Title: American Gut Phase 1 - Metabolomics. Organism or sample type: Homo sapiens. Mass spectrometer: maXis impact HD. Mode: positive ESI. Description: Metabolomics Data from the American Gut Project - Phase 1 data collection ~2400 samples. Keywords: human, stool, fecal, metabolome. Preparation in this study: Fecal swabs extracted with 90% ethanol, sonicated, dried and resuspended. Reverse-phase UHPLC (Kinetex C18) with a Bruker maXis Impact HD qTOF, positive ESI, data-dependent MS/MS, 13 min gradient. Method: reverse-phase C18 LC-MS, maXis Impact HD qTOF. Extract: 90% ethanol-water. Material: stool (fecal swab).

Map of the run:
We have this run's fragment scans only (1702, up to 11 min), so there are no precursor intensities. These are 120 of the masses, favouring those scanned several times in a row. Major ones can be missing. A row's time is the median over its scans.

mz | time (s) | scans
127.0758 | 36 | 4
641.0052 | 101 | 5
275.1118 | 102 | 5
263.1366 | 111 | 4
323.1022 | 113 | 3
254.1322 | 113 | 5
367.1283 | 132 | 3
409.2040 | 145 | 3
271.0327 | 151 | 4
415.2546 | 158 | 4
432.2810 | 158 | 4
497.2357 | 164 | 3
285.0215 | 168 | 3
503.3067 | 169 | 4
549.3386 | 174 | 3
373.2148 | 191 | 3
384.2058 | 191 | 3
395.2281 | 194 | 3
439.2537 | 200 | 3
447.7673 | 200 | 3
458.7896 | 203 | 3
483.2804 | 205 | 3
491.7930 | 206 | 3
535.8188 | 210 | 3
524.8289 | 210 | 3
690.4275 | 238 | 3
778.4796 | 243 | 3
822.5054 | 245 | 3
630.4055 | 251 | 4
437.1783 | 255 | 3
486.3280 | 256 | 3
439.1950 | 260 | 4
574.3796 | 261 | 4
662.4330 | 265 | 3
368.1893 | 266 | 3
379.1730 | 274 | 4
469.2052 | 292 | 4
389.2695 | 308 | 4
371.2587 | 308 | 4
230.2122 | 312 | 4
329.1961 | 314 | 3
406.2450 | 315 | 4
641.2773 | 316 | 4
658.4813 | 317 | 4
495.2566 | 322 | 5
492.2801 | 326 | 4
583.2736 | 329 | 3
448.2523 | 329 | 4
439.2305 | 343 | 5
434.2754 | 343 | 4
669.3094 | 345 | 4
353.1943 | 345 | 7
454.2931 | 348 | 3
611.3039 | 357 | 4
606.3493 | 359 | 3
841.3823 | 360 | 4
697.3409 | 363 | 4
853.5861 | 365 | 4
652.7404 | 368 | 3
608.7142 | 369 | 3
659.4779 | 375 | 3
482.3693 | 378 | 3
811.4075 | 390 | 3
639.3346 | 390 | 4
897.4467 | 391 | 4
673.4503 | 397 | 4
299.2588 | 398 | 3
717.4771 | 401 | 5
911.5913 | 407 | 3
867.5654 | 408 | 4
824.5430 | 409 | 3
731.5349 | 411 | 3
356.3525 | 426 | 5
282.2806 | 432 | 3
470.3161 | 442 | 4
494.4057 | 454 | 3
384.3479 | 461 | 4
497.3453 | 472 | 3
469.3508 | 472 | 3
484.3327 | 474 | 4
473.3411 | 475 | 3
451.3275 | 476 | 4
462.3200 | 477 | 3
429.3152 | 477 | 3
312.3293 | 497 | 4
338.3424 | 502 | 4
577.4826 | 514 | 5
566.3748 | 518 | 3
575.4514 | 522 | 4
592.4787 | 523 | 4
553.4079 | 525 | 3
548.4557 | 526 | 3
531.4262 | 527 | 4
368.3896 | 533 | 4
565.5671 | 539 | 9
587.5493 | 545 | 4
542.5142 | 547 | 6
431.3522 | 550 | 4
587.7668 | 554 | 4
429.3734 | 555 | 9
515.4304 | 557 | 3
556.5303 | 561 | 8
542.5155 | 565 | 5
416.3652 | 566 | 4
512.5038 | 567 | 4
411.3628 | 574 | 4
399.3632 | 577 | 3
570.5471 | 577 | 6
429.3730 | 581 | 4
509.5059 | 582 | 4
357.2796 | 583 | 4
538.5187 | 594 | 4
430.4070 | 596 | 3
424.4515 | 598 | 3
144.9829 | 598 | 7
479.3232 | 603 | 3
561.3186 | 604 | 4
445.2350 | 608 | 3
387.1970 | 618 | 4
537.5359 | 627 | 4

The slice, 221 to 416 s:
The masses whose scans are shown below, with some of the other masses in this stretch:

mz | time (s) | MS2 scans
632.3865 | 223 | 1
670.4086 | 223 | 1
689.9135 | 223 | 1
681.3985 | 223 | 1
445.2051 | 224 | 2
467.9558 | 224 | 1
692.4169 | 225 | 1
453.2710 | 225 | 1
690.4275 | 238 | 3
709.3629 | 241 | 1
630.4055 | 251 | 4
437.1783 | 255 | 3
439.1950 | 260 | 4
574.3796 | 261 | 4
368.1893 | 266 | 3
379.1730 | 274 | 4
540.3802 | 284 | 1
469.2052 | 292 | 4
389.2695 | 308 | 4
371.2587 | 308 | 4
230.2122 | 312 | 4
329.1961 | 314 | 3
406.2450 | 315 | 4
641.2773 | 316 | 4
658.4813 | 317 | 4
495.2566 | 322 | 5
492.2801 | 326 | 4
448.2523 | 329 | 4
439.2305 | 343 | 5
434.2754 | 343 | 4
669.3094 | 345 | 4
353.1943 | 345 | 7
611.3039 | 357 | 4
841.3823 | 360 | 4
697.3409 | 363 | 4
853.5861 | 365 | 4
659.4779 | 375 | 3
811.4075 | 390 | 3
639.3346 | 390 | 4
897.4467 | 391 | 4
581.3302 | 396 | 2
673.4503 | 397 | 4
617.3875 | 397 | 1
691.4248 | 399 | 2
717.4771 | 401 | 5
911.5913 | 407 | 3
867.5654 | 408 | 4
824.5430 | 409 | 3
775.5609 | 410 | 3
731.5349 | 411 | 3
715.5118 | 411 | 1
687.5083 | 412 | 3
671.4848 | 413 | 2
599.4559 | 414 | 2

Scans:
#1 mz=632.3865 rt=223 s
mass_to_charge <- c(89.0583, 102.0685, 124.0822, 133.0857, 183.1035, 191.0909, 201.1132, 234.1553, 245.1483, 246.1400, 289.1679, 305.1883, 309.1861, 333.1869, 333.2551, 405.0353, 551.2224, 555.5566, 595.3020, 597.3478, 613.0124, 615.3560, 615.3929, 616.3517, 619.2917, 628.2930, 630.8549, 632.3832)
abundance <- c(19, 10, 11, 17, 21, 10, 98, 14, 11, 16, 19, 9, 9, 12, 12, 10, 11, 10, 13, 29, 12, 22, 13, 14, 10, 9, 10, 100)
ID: Tentative composition C28H58NO14+. This scan alone may not settle the call. Confidence 0.84.
Peaks:
632.3832 = precursor
616.3517 = C27H54NO14+ (CH4 lost)
615.3560 = C28H55O14+ (NH3 lost)
597.3478 = C28H53O13+ (H2O + NH3 lost)
333.2551 = C25H33+
309.1861 = C21H25O2+
305.1883 = C22H25O+
289.1679 = C17H23NO3+•
246.1400 = C19H18+•
201.1132 = C13H15NO+•
191.0909 = C8H15O5+
183.1035 = C13H13N+•

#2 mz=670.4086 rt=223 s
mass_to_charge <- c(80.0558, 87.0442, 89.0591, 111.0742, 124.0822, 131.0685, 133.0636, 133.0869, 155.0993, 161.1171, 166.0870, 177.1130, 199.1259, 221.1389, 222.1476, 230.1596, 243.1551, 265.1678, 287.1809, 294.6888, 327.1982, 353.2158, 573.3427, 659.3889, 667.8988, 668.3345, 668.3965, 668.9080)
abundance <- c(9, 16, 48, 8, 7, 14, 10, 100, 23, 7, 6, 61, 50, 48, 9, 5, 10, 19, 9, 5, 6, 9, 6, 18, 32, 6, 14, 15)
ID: Fragments with one fitting formula: 161.1171 C8H17O3+, 89.0591 C4H9O2+, 87.0442 C4H7O2+.

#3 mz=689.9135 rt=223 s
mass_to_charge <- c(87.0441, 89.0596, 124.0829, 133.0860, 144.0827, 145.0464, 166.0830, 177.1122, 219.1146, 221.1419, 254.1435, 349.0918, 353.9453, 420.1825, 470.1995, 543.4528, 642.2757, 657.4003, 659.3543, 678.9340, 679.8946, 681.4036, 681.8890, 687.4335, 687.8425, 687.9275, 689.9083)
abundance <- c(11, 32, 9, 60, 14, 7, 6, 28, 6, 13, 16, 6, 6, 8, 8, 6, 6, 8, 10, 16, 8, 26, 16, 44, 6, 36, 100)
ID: Fragments with one fitting formula: 89.0596 C4H9O2+, 87.0441 C4H7O2+.

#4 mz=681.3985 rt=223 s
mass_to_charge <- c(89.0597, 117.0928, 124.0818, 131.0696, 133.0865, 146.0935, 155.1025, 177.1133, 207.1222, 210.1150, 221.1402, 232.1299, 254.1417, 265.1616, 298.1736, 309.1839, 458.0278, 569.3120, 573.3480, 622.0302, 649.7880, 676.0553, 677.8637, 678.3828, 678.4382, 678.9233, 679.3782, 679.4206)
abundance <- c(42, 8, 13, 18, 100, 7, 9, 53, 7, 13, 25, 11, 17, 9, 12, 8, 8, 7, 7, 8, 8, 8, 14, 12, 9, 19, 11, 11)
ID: Fragments with one fitting formula: 89.0597 C4H9O2+.

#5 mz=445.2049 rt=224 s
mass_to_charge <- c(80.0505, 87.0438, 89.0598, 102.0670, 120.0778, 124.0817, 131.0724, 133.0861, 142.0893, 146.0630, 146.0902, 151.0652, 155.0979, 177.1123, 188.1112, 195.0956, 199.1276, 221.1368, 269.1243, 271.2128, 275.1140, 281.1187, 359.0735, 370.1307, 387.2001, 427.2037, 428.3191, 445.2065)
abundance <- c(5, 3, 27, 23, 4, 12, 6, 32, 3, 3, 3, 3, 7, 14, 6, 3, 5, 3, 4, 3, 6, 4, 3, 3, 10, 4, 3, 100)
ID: Fragments with one fitting formula: 89.0598 C4H9O2+, 87.0438 C4H7O2+.

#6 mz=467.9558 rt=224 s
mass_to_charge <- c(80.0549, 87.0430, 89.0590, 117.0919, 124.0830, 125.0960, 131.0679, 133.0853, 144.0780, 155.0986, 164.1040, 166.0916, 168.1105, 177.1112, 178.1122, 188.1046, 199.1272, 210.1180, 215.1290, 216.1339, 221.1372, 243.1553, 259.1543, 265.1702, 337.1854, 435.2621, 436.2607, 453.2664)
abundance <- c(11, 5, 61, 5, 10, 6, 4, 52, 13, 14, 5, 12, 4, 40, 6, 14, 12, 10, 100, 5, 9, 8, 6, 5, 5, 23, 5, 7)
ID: Fragments with one fitting formula: 125.0960 C8H13O+, 89.0590 C4H9O2+.

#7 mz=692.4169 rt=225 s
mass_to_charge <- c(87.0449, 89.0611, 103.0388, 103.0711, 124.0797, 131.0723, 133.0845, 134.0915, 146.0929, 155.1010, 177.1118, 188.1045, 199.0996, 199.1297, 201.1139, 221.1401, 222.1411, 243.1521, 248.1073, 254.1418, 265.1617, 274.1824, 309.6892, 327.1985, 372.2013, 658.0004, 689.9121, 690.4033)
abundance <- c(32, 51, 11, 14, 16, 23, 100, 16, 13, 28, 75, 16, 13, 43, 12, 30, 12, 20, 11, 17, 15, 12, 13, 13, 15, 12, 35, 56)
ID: Tentative composition C34H62NO13+. This scan alone may not settle the call.

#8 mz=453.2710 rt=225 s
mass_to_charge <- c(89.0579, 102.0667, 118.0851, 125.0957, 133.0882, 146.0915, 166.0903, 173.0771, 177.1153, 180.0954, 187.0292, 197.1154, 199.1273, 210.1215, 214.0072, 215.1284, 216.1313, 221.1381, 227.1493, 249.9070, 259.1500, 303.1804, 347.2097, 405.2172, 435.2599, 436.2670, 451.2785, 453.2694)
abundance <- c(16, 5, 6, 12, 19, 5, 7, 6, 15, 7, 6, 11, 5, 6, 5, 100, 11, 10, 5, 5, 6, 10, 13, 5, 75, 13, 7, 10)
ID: C21H41O10+; most likely C21H40O10 as [M+H]+. No structure assigned. This scan alone may not settle the call. Confidence 0.79.
Peaks:
453.2694 = precursor
435.2599 = C21H39O9+ (H2O lost)
303.1804 = C15H27O6+
221.1381 = C10H21O5+
215.1284 = C11H19O4+
125.0957 = C8H13O+
Ranked candidates for C21H40O10 [M+H]+:
14% O=C(O)CCCCCCCC(=O)OCCOCCOCCOCCOCCOCCO (in silico)
86% other

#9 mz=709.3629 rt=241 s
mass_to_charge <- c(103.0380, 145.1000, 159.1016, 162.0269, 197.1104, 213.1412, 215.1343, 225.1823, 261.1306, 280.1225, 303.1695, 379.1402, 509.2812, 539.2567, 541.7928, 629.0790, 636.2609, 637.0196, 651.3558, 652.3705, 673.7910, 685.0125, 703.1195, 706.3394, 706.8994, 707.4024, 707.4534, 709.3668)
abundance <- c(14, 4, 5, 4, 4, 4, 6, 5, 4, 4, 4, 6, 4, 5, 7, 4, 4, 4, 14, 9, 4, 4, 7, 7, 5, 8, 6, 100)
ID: Fragments with one fitting formula: 159.1016 C8H15O3+, 145.1000 C11H13+, 103.0380 C4H7O3+.

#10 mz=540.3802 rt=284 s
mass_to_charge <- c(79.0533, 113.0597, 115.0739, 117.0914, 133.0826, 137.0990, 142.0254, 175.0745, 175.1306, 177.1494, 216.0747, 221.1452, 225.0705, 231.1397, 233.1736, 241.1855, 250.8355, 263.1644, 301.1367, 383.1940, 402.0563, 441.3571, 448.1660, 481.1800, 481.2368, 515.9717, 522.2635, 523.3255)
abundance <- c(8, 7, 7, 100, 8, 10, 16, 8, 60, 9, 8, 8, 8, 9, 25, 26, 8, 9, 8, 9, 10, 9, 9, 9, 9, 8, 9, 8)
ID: Fragments with one fitting formula: 117.0914 C6H13O2+, 113.0597 C6H9O2+, 79.0533 C6H7+.

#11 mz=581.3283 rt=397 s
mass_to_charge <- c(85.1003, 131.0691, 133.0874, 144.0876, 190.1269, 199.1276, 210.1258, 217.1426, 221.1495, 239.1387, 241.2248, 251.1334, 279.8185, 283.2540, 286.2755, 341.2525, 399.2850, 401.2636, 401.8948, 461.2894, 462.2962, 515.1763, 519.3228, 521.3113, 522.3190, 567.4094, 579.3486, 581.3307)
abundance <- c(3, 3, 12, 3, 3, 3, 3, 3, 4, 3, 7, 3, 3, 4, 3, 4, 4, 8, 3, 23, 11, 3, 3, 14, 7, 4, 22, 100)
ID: Tentative composition C31H49O10+. This scan alone may not settle the call.

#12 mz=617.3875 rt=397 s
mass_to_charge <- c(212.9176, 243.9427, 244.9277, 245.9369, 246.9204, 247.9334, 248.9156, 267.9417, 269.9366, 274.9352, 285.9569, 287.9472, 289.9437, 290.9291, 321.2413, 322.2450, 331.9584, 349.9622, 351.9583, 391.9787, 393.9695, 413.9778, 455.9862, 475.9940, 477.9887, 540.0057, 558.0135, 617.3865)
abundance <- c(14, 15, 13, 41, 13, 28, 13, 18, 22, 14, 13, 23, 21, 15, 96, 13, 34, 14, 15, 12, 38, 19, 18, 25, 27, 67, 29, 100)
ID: Tentative composition C30H58NaO11+. The call may need more than this one scan. Much of the strong signal is not assigned to this ion.

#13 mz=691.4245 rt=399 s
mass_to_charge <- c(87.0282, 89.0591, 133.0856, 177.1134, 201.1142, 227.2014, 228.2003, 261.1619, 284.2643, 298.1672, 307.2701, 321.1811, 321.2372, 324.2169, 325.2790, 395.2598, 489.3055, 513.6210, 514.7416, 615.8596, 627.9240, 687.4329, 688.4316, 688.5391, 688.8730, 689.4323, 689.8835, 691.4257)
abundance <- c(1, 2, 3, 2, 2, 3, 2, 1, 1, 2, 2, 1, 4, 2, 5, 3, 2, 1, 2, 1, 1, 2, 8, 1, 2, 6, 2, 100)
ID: Tentative composition C33H64NaO13+. Another ion of the same compound would help confirm this.

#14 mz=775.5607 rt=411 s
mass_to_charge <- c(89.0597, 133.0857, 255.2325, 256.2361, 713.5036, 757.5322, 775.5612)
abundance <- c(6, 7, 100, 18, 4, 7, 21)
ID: Tentative composition C39H81O14+. The selected precursor is its M+2 isotope peak. Confidence 0.69.

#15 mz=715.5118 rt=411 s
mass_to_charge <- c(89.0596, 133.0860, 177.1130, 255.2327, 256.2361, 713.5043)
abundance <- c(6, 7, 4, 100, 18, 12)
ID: Fragments with one fitting formula: 89.0596 C4H9O2+.

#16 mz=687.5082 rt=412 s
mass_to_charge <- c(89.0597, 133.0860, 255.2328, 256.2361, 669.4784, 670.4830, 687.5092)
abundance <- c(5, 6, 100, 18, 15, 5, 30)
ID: Tentative composition C35H73O12+. The selected precursor is its M+2 isotope peak. Confidence 0.70.

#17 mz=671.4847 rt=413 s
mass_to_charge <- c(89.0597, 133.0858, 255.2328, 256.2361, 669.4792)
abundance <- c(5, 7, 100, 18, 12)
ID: Tentative composition C36H72KO8+. Confidence 0.70.
Peaks:
255.2328 = C16H31O2+
Ranked candidates for C36H72O8 [M+K]+:
17% CCCCCCCCCCCCCC(=O)OCCOCCOCCOCCOCCOCCOCCCCCCCCCC (in silico)
83% other

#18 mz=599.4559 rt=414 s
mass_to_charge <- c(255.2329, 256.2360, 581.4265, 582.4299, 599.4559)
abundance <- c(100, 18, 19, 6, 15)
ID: Tentative composition C31H65O10+. The selected precursor is its M+2 isotope peak. Confidence 0.66.

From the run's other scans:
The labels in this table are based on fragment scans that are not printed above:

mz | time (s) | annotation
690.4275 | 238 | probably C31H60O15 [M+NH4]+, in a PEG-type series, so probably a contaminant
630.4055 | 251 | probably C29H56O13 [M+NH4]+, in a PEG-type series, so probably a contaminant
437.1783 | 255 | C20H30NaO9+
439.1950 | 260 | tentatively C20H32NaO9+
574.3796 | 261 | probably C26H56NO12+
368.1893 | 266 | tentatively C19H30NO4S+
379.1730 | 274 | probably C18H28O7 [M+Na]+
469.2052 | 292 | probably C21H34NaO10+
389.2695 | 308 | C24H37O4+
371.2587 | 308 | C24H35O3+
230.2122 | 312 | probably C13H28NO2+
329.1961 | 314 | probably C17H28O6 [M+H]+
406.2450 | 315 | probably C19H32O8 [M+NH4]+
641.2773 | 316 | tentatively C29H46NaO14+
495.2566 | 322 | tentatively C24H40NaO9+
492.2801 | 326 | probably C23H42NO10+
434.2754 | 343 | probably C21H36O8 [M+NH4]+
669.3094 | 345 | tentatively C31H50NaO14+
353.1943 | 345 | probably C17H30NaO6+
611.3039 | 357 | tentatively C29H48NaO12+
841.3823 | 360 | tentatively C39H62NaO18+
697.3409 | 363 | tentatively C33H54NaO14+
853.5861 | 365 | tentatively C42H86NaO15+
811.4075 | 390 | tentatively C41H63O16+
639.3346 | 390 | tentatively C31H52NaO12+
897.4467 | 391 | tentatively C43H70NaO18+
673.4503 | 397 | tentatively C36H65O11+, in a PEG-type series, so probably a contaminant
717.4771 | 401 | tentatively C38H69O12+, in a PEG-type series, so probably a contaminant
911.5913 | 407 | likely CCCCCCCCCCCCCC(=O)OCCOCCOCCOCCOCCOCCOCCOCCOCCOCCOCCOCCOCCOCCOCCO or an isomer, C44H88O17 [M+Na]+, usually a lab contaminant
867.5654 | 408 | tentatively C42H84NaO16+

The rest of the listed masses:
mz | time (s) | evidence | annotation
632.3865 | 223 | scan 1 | tentatively C28H58NO14+
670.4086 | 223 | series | probably a PEG-type polymer or detergent, one of a series with steps of C2H4O
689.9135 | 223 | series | probably a PEG-type polymer or detergent, one of a series with steps of C2H4O
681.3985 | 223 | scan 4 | unlabelled
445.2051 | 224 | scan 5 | unlabelled
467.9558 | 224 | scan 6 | unlabelled
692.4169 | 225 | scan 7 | tentatively C34H62NO13+, in a PEG-type series, so probably a contaminant
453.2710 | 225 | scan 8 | probably C21H40O10 [M+H]+, in a PEG-type series, so probably a contaminant
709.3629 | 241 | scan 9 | unlabelled
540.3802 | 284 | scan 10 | unlabelled
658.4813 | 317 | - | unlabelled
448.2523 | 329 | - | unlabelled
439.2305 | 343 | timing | probably [M+Na]+ of the molecule that gives 434.2754 (C21H36O8)
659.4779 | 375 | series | probably a PEG-type polymer or detergent, one of a series with steps of C2H4O
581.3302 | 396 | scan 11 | tentatively C31H49O10+
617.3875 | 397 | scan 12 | tentatively C30H58NaO11+ (the spectrum may be mixed), in a PEG-type series, so probably a contaminant
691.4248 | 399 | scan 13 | tentatively C33H64NaO13+
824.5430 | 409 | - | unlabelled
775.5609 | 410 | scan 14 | perhaps an isotope peak of C39H81O14+
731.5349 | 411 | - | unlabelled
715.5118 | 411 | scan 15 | unlabelled
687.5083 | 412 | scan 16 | perhaps an isotope peak of C35H73O12+
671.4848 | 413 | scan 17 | tentatively C36H72KO8+
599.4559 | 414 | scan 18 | perhaps an isotope peak of C31H65O10+

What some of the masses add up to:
- At 343 s, 2 masses probably come from one molecule, C21H36O8: 434.2754 [M+NH4]+ and 439.2305 [M+Na]+.